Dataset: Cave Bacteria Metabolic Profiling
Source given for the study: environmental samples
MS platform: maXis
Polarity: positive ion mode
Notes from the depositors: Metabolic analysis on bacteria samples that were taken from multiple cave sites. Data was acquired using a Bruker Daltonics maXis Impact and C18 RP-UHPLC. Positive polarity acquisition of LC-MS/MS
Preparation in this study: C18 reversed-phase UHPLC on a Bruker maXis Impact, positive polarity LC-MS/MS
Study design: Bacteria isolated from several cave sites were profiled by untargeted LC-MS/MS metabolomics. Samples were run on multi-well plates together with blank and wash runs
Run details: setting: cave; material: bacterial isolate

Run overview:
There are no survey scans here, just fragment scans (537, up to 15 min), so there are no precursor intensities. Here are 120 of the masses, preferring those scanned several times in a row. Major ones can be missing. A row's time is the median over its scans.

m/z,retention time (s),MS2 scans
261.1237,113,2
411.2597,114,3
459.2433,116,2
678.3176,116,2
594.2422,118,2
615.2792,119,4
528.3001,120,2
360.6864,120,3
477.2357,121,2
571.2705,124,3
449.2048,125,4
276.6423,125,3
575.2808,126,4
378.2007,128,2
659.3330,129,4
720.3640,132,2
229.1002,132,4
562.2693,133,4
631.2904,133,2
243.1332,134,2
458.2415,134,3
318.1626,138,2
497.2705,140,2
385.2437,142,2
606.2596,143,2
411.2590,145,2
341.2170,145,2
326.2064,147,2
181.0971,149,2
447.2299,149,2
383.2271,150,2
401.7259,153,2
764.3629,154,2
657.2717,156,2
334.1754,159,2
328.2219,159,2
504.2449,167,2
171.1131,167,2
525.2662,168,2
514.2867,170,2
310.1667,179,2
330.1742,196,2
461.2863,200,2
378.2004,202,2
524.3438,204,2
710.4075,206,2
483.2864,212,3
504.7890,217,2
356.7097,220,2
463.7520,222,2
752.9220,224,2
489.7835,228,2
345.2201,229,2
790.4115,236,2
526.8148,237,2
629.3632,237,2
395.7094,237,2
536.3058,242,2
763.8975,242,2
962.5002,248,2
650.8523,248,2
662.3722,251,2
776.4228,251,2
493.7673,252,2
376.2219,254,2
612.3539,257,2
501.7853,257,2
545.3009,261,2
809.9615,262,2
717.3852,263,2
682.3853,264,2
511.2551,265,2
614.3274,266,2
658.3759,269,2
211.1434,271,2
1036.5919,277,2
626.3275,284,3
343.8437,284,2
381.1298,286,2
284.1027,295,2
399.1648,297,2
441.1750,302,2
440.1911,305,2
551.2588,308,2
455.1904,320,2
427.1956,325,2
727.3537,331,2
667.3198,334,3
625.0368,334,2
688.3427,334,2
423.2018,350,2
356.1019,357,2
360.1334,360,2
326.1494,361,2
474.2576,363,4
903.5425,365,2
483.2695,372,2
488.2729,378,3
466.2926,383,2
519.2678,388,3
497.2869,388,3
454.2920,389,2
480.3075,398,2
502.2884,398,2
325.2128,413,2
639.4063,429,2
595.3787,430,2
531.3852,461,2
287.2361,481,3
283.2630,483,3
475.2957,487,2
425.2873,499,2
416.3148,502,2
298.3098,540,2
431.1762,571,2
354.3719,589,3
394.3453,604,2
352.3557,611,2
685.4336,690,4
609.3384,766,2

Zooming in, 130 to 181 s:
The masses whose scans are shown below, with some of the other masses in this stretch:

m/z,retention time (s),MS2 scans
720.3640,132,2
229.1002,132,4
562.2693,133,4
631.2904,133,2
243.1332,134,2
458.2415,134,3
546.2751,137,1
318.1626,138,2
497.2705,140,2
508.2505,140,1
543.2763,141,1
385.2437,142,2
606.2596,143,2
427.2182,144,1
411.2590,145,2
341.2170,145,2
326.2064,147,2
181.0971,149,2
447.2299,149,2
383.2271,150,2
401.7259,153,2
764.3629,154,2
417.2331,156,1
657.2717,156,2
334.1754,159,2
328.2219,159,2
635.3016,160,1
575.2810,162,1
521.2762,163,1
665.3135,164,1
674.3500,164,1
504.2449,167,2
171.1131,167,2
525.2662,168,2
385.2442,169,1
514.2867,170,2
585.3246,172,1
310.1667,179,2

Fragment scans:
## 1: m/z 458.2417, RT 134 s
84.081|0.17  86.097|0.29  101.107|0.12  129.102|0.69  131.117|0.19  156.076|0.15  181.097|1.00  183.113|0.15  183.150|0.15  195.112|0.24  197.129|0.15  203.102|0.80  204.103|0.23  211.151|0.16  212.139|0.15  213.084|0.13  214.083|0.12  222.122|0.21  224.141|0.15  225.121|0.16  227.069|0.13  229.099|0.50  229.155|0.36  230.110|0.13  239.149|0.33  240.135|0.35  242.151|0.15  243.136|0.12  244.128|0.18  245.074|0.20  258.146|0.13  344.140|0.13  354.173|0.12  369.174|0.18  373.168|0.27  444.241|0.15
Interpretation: Low-mass fragments fit 101.107 C5H13N2+, 86.097 C5H12N+, 84.081 C5H10N+. Often a marker: 86.097 (leucine or isoleucine immonium), 84.081 (lysine or pipecolate immonium); isomers are possible.

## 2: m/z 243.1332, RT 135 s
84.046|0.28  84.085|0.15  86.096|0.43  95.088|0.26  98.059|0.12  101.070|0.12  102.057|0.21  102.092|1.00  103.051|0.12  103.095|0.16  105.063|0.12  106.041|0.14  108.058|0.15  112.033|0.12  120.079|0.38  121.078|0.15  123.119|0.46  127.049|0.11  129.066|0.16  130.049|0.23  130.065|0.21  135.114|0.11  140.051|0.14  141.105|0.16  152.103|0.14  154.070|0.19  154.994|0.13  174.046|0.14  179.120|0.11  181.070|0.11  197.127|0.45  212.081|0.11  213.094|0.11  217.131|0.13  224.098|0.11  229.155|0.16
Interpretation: Likely formula C11H18N2O4 ([M+H]+, ion C11H19N2O4+). This scan alone may not settle the call. (p = 0.78).
Annotated peaks: 197.127 = C10H17N2O2+ loss of CH2O2; 140.051 = C10H6N+; 135.114 = C5H15N2O2+ loss of C6H4O2; 130.065 = C9H8N+; 130.049 = C5H8NO3+ loss of C6H11NO; 129.066 = C5H9N2O2+ loss of C6H10O2; 127.049 = C5H7N2O2+ loss of C6H12O2; 103.051 = C3H7N2O2+ loss of C8H12O2; 102.092 = C5H12NO+ loss of C6H7NO3; 102.057 = C4H8NO2+ loss of C7H11NO2; 101.070 = C4H9N2O+ loss of C7H10O3; 98.059 = C5H8NO+ loss of C6H11NO3; 86.096 = C5H12N+ loss of C6H7NO4; 84.046 = C4H6NO+ loss of C7H13NO3
Chance of each structure for C11H18N2O4 [M+H]+: Pyroglutamylleucine, CC(C)CC(NC(=O)C1CCC(=O)N1)C(=O)O (0.06); CC(C)CC1NC(=O)C(CCC(=O)O)NC1=O (0.04); none of these (0.90)

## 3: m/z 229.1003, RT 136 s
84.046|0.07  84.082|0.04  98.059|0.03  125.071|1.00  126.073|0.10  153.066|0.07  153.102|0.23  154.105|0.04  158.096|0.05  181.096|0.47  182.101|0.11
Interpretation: [M+H]+ of C10H16N2O2S; a weak lead is cyclo(methionylpropyl), CSCCC1NC(=O)C2CCCN2C1=O or something close to it. (p = 0.55).
Annotated peaks: 181.096 = C9H13N2O2+ loss of CH4S; 153.102 = C8H13N2O+ loss of C2H4OS; 153.066 = C7H9N2O2+ loss of C3H8S; 125.071 = C6H9N2O+ loss of C4H8OS; 84.046 = C4H6NO+ loss of C6H11NOS

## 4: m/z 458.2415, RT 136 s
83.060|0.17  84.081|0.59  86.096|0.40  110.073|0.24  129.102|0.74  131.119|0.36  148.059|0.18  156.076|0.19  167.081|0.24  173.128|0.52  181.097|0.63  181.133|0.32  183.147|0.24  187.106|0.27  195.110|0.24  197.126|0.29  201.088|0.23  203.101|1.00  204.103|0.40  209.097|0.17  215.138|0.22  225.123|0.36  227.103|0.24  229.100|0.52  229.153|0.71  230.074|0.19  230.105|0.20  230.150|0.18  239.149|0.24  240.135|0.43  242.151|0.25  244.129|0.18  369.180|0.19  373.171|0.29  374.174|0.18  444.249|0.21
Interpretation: Low-mass fragments fit 86.096 C5H12N+, 84.081 C5H10N+. Often a marker: 86.096 (leucine or isoleucine immonium), 84.081 (lysine or pipecolate immonium); isomers are possible.

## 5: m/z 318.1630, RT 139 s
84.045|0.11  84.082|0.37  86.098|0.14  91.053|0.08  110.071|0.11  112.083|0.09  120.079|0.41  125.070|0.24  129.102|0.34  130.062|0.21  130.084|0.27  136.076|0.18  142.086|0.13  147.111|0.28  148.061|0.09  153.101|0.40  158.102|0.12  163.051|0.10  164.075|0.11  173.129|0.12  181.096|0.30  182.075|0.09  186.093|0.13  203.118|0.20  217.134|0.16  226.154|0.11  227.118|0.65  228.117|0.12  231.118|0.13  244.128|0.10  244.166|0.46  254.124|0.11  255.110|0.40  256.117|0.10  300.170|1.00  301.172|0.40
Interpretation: Likely formula C13H23N3O6 ([M+H]+, ion C13H24N3O6+). This scan alone may not settle the call. (p = 0.74).
Annotated peaks: 256.117 = C12H18NO5+ loss of CH6N2O; 244.166 = C11H22N3O3+ loss of C2H2O3; 244.128 = C10H18N3O4+ loss of C3H6O2; 228.117 = C6H18N3O6+ loss of C7H6; 226.154 = C11H20N3O2+ loss of C2H4O4; 203.118 = C12H15N2O+; 186.093 = C12H12NO+; 181.096 = C9H13N2O2+ loss of C4H11NO4; 173.129 = C8H17N2O2+ loss of C5H7NO4; 163.051 = C8H7N2O2+; 153.101 = C8H13N2O+ loss of C5H11NO5; 148.061 = C5H10NO4+ loss of C8H14N2O2; 147.111 = C6H15N2O2+ loss of C7H9NO4; 142.086 = C7H12NO2+ loss of C6H12N2O4; 136.076 = C8H10NO+ loss of C5H14N2O5; 130.062 = C4H8N3O2+ loss of C9H16O4; 129.102 = C6H13N2O+ loss of C7H11NO5; 125.070 = C6H9N2O+ loss of C7H15NO5; 120.079 = C8H10N+ loss of C5H14N2O6; 110.071 = C5H8N3+; 91.053 = C7H7+; 86.098 = C5H12N+; 84.082 = C5H10N+; 84.045 = C4H6NO+

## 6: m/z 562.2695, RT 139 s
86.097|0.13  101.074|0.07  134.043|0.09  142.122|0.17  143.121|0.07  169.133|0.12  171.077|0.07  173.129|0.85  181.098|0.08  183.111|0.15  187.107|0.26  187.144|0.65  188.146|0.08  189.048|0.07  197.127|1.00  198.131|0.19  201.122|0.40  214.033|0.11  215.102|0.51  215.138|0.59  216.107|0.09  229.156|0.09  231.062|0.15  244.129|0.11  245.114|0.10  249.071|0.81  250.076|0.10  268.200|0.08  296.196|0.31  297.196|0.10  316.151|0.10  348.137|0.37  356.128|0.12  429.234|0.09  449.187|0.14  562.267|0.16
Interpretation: Likely formula C23H39N5O11 ([M+H]+, ion C23H40N5O11+). This scan alone may not settle the call. (p = 0.93).
Annotated peaks: 562.267 = precursor; 356.128 = C11H22N3O10+; 316.151 = C13H22N3O6+; 245.114 = C10H17N2O5+; 244.129 = C10H18N3O4+; 231.062 = C8H11N2O6+; 215.102 = C9H15N2O4+; 187.144 = C9H19N2O2+; 181.098 = C9H13N2O2+; 173.129 = C8H17N2O2+; 171.077 = C7H11N2O3+; 169.133 = C9H17N2O+; 142.122 = C8H16NO+; 86.097 = C5H12N+

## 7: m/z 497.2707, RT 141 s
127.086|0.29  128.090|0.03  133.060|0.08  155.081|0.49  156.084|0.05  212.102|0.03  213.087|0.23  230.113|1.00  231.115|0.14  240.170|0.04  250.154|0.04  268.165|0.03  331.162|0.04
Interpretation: [M+H]+ of C22H36N6O7; a weak lead is CCC(C)C(NC(=O)C1CCCN1C(=O)CN)C(=O)N1CCCC1C(=O)NC(CC(N)=O)C(=O)O or something close to it. (p = 0.52). Likely class: Polypeptides.
Annotated peaks: 250.154 = C13H20N3O2+; 230.113 = C9H16N3O4+; 155.081 = C7H11N2O2+; 133.060 = C4H9N2O3+; 127.086 = C6H11N2O+

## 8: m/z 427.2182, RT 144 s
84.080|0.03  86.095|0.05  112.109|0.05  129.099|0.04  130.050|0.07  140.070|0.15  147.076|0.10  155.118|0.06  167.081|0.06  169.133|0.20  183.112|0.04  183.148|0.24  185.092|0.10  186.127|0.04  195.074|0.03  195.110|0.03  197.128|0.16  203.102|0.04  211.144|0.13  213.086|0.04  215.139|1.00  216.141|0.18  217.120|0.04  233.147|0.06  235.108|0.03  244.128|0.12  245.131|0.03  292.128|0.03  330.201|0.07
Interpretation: Ion formula C19H31N4O7+; adduct and structure open. (p = 0.90).
Annotated peaks: 330.201 = C15H28N3O5+ loss of C4H3NO2; 244.128 = C10H18N3O4+ loss of C9H13NO3; 217.120 = C9H17N2O4+; 215.139 = C10H19N2O3+; 211.144 = C11H19N2O2+; 203.102 = C8H15N2O4+; 197.128 = C10H17N2O2+; 185.092 = C8H13N2O3+; 183.148 = C10H19N2O+; 169.133 = C9H17N2O+; 167.081 = C8H11N2O2+; 155.118 = C8H15N2O+; 147.076 = C5H11N2O3+; 130.050 = C5H8NO3+; 86.095 = C5H12N+
Chance of each structure for C19H32N4O8 [M+H-H2O]+: CC(C)C(NC(=O)C1CCCN1C(=O)C(NC(=O)C(N)CCC(=O)O)C(C)O)C(=O)O (in silico) (0.17); none of these (0.83)

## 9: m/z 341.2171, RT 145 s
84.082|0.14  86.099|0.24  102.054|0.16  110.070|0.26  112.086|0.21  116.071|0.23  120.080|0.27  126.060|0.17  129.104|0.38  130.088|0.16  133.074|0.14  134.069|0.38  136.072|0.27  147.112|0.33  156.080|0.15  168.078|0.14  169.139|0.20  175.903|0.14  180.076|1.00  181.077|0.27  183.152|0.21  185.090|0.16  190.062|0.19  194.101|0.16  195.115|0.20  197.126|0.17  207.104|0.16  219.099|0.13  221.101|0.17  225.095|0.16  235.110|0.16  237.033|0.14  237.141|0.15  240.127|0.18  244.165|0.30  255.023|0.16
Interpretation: Ion formula probably C16H29N4O4+. This scan alone may not settle the call. (p = 0.74).
Annotated peaks: 244.165 = C11H22N3O3+ loss of C5H7NO; 219.099 = C13H15O3+; 197.126 = C5H17N4O4+ loss of C11H12; 180.076 = C8H10N3O2+ loss of C8H19NO2; 156.080 = C11H10N+; 147.112 = C6H15N2O2+ loss of C10H14N2O2; 136.072 = C3H10N3O3+; 133.074 = C8H9N2+; 130.088 = C6H12NO2+; 129.104 = C6H13N2O+; 120.080 = C8H10N+; 116.071 = C5H10NO2+; 112.086 = C5H10N3+; 110.070 = C5H8N3+; 84.082 = C5H10N+

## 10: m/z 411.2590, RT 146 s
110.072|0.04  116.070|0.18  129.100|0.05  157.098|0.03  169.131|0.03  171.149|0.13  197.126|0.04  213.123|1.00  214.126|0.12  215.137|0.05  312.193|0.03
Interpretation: [M+H]+ of C20H34N4O5; probably CC(C)C(N)C(=O)NC(C(=O)N1CCCC1C(=O)N1CCCC1C(=O)O)C(C)C or a near isomer. (p = 0.75). Likely class: Polypeptides.
Annotated peaks: 215.137 = C10H19N2O3+ loss of C10H16N2O2; 213.123 = C10H17N2O3+ loss of C10H18N2O2; 197.126 = C5H17N4O4+; 171.149 = C9H19N2O+; 129.100 = C6H13N2O+; 116.070 = C5H10NO2+

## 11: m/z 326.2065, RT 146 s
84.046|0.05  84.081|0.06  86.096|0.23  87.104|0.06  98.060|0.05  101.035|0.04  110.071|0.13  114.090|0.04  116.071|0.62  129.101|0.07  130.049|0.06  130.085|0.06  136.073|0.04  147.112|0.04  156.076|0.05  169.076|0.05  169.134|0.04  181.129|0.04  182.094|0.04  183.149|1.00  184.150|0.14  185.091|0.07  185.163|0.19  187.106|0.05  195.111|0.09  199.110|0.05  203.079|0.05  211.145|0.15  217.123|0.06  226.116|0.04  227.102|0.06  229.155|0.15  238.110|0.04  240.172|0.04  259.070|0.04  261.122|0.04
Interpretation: Likely formula C16H27N3O4 ([M+H]+, ion C16H28N3O4+). (p = 0.78).
Annotated peaks: 240.172 = C12H22N3O2+ loss of C4H6O2; 238.110 = C12H16NO4+ loss of C4H12N2; 229.155 = C11H21N2O3+ loss of C5H7NO; 227.102 = C10H15N2O4+ loss of C6H13N; 217.123 = C14H17O2+; 211.145 = C11H19N2O2+ loss of C5H9NO2; 195.111 = C10H15N2O2+ loss of C6H13NO2; 187.106 = C8H15N2O3+ loss of C8H13NO; 185.091 = C8H13N2O3+ loss of C8H15NO; 183.149 = C10H19N2O+ loss of C6H9NO3; 169.134 = C9H17N2O+ loss of C7H11NO3; 169.076 = C11H9N2+; 156.076 = C6H10N3O2+ loss of C10H18O2; 147.112 = C6H15N2O2+ loss of C10H13NO2; 130.085 = C6H12NO2+ loss of C10H16N2O2; 130.049 = C5H8NO3+ loss of C11H20N2O; 129.101 = C6H13N2O+ loss of C10H15NO3; 116.071 = C5H10NO2+; 114.090 = C6H12NO+; 110.071 = C5H8N3+; 98.060 = C5H8NO+; 86.096 = C5H12N+; 84.081 = C5H10N+

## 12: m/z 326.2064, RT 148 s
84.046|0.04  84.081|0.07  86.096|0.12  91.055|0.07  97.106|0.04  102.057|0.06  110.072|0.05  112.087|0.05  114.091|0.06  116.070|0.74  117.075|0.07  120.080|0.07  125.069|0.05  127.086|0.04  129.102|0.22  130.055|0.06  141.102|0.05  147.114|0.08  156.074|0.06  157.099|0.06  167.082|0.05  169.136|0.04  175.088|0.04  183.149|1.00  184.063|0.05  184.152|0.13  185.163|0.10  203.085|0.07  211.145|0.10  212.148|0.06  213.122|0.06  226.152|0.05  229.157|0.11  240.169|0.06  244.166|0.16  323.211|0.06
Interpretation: Likely formula C16H27N3O4 ([M+H]+, ion C16H28N3O4+). (p = 0.95).
Annotated peaks: 244.166 = C11H22N3O3+ loss of C5H6O; 240.169 = C12H22N3O2+ loss of C4H6O2; 213.122 = C10H17N2O3+ loss of C6H11NO; 211.145 = C11H19N2O2+ loss of C5H9NO2; 183.149 = C10H19N2O+ loss of C6H9NO3; 175.088 = C10H11N2O+; 167.082 = C8H11N2O2+ loss of C8H17NO2; 157.099 = C7H13N2O2+ loss of C9H15NO2; 147.114 = C6H15N2O2+ loss of C10H13NO2; 141.102 = C7H13N2O+ loss of C9H15NO3; 129.102 = C6H13N2O+ loss of C10H15NO3; 127.086 = C6H11N2O+ loss of C10H17NO3; 125.069 = C6H9N2O+; 120.080 = C8H10N+; 116.070 = C5H10NO2+; 114.091 = C6H12NO+; 112.087 = C5H10N3+; 110.072 = C5H8N3+; 91.055 = C7H7+; 86.096 = C5H12N+; 84.081 = C5H10N+

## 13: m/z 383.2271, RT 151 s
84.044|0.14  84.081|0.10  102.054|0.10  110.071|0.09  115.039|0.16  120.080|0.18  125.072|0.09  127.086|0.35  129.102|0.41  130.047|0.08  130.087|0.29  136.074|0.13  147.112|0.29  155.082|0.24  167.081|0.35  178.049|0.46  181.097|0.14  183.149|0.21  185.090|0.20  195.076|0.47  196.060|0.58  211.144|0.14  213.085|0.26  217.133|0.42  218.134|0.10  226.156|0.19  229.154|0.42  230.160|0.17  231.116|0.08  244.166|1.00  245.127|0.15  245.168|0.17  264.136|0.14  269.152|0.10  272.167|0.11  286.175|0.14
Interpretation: Likely formula C18H30N4O5 ([M+H]+, ion C18H31N4O5+). (p = 0.93).
Annotated peaks: 286.175 = C13H24N3O4+ loss of C5H7NO; 272.167 = C17H22NO2+; 269.152 = C13H21N2O4+ loss of C5H10N2O; 264.136 = C13H18N3O3+ loss of C5H13NO2; 245.127 = C9H17N4O4+ loss of C9H14O; 244.166 = C11H22N3O3+ loss of C7H9NO2; 229.154 = C11H21N2O3+ loss of C7H10N2O2; 226.156 = C11H20N3O2+ loss of C7H11NO3; 217.133 = C13H17N2O+ loss of C5H14N2O4; 213.085 = C9H13N2O4+ loss of C9H18N2O; 211.144 = C11H19N2O2+ loss of C7H12N2O3; 196.060 = C9H10NO4+ loss of C9H21N3O; 195.076 = C9H11N2O3+ loss of C9H20N2O2; 183.149 = C10H19N2O+; 181.097 = C9H13N2O2+; 167.081 = C8H11N2O2+; 155.082 = C7H11N2O2+; 147.112 = C6H15N2O2+; 130.087 = C6H12NO2+; 129.102 = C6H13N2O+; 127.086 = C6H11N2O+; 125.072 = C6H9N2O+; 120.080 = C8H10N+; 115.039 = C5H7O3+; 110.071 = C5H8N3+; 84.081 = C5H10N+; 84.044 = C4H6NO+

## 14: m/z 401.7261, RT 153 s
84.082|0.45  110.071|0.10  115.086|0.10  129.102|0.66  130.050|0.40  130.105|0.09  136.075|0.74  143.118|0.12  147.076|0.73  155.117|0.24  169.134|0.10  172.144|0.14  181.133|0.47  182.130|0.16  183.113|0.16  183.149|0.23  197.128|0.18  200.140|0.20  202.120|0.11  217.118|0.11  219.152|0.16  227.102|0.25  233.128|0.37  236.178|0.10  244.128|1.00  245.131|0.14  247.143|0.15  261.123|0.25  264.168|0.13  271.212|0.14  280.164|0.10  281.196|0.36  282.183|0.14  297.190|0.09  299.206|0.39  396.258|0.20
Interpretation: Low-mass fragments fit 115.086 C5H11N2O+, 84.082 C5H10N+. Often a marker: 84.082 (lysine or pipecolate immonium); isomers are possible.

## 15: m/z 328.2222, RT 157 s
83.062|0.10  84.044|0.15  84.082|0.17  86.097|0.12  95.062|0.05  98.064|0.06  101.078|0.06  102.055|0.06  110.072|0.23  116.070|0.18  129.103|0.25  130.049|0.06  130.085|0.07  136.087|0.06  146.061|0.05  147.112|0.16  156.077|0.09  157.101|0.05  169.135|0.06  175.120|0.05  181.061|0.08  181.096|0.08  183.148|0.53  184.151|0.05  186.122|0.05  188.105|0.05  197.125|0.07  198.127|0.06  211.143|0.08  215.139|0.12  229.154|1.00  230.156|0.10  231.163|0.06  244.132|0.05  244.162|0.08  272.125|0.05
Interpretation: [M+H]+ of C16H29N3O4; a weak lead is Diprotin B, CC(C)CC(NC(=O)C1CCCN1C(=O)C(N)C(C)C)C(=O)O or something close to it. (p = 0.51).
Annotated peaks: 244.132 = C10H18N3O4+ loss of C6H12; 229.154 = C11H21N2O3+ loss of C5H9NO; 215.139 = C10H19N2O3+ loss of C6H11NO; 211.143 = C11H19N2O2+ loss of C5H11NO2; 198.127 = C14H16N+; 186.122 = C8H16N3O2+ loss of C8H14O2; 183.148 = C10H19N2O+ loss of C6H11NO3; 181.096 = C9H13N2O2+ loss of C7H17NO2; 169.135 = C9H17N2O+ loss of C7H13NO3; 157.101 = C12H13+; 156.077 = C6H10N3O2+ loss of C10H20O2; 147.112 = C6H15N2O2+ loss of C10H15NO2; 146.061 = C9H8NO+; 136.087 = C7H10N3+ loss of C9H20O4; 130.085 = C6H12NO2+ loss of C10H18N2O2; 130.049 = C5H8NO3+ loss of C11H22N2O; 129.103 = C6H13N2O+ loss of C10H17NO3; 116.070 = C5H10NO2+; 110.072 = C5H8N3+; 102.055 = C4H8NO2+; 86.097 = C5H12N+; 84.082 = C5H10N+; 84.044 = C4H6NO+; 83.062 = C4H7N2+
Chance of each structure for C16H29N3O4 [M+H]+: Diprotin B, CC(C)CC(NC(=O)C1CCCN1C(=O)C(N)C(C)C)C(=O)O (0.26); CCC(C)C(NC(=O)C1CCCN1C(=O)C(N)C(C)C)C(=O)O (0.14); none of these (0.60)

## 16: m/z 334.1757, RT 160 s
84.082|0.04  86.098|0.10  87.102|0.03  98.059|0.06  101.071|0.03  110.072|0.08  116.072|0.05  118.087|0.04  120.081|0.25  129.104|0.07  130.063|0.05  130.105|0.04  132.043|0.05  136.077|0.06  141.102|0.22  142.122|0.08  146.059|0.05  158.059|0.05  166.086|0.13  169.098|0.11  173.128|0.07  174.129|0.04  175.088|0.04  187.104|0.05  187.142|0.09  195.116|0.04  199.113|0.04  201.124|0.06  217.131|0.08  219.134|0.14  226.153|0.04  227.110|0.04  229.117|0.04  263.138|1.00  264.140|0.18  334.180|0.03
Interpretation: [M+H]+ of C17H23N3O4; a weak lead is Ala-Pro-Phe, CC(N)C(=O)N1CCCC1C(=O)NC(Cc1ccccc1)C(=O)O or something close to it. (p = 0.64).
Annotated peaks: 334.180 = precursor; 263.138 = C14H19N2O3+ loss of C3H5NO; 229.117 = C10H17N2O4+ loss of C7H7N; 226.153 = C11H20N3O2+ loss of C6H4O2; 219.134 = C9H19N2O4+ loss of C8H5N; 201.124 = C9H17N2O3+ loss of C8H7NO; 187.142 = C9H19N2O2+ loss of C8H5NO2; 175.088 = C10H11N2O+ loss of C7H13NO3; 173.128 = C8H17N2O2+ loss of C9H7NO2; 169.098 = C8H13N2O2+ loss of C9H11NO2; 166.086 = C9H12NO2+ loss of C8H12N2O2; 158.059 = C10H8NO+ loss of C7H16N2O3; 146.059 = C9H8NO+ loss of C8H16N2O3; 142.122 = C8H16NO+ loss of C9H8N2O3; 141.102 = C7H13N2O+ loss of C10H11NO3; 136.077 = C8H10NO+ loss of C9H14N2O3; 132.043 = C8H6NO+; 129.104 = C6H13N2O+; 120.081 = C8H10N+; 118.087 = C5H12NO2+; 116.072 = C5H10NO2+; 110.072 = C5H8N3+; 98.059 = C5H8NO+; 86.098 = C5H12N+; 84.082 = C5H10N+

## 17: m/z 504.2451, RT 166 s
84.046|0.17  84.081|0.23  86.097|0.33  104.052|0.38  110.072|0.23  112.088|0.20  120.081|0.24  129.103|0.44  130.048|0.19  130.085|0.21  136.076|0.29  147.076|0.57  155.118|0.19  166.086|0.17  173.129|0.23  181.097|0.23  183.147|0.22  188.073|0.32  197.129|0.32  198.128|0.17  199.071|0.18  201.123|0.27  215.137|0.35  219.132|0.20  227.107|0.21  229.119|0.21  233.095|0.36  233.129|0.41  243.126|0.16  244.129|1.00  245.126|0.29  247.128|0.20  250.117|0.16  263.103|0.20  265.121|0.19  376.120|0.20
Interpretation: Low-mass fragments fit 86.097 C5H12N+, 84.081 C5H10N+, 84.046 C4H6NO+. Often a marker: 86.097 (leucine or isoleucine immonium), 84.081 (lysine or pipecolate immonium), 84.046 (glutamate or glutamine fragment); isomers are possible.

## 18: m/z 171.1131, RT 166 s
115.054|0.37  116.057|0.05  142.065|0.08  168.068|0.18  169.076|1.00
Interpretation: Ion formula probably C8H15N2O2+. Much of the strong signal is not assigned to this ion.

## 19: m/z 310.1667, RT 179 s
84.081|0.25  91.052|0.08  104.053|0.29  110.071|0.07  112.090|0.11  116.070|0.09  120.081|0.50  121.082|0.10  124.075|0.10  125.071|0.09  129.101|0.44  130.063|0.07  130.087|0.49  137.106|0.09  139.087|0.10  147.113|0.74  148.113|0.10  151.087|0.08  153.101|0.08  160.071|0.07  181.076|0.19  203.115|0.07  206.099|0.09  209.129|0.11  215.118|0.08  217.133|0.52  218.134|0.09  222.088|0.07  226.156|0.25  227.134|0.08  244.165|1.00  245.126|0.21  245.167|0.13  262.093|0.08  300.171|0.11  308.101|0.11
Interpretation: Low-mass fragments fit 116.070 C5H10NO2+, 84.081 C5H10N+. Often a marker: 84.081 (lysine or pipecolate immonium); isomers are possible.

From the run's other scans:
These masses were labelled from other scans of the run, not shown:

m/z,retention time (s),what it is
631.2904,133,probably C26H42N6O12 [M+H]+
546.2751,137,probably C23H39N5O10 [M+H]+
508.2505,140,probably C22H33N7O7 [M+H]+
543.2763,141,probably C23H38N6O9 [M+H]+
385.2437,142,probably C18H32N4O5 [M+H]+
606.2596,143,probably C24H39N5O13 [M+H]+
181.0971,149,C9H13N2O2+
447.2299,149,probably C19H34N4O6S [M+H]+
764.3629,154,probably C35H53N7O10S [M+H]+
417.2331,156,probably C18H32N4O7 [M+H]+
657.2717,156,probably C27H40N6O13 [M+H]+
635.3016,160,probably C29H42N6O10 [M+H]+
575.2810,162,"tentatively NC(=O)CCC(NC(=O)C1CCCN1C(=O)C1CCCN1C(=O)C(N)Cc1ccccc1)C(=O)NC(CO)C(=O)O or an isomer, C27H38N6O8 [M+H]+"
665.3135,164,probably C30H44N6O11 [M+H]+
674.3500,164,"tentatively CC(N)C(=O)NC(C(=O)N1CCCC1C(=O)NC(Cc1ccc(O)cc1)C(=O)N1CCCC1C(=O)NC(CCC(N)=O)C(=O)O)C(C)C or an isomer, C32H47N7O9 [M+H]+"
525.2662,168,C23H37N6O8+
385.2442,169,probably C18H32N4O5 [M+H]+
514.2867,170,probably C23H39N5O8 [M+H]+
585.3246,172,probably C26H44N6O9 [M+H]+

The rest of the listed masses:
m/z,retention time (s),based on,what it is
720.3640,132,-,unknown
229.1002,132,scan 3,"tentatively cyclo(methionylpropyl) or an isomer, C10H16N2O2S [M+H]+"
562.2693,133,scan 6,probably C23H39N5O11 [M+H]+
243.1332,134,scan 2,probably C11H18N2O4 [M+H]+
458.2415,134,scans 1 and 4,unknown
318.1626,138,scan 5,probably C13H23N3O6 [M+H]+
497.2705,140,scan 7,"tentatively CCC(C)C(NC(=O)C1CCCN1C(=O)CN)C(=O)N1CCCC1C(=O)NC(CC(N)=O)C(=O)O or an isomer, C22H36N6O7 [M+H]+"
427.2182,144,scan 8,C19H31N4O7+
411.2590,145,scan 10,"likely CC(C)C(N)C(=O)NC(C(=O)N1CCCC1C(=O)N1CCCC1C(=O)O)C(C)C or an isomer, C20H34N4O5 [M+H]+"
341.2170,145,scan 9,tentatively C16H29N4O4+
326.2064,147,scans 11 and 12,probably C16H27N3O4 [M+H]+
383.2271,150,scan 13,probably C18H30N4O5 [M+H]+
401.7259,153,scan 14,unknown
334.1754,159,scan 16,"tentatively Ala-Pro-Phe or an isomer, C17H23N3O4 [M+H]+"
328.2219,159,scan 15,"tentatively Diprotin B or an isomer, C16H29N3O4 [M+H]+"
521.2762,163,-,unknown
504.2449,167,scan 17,unknown
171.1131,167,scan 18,tentatively C8H15N2O2+ (the spectrum may be mixed)
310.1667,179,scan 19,unknown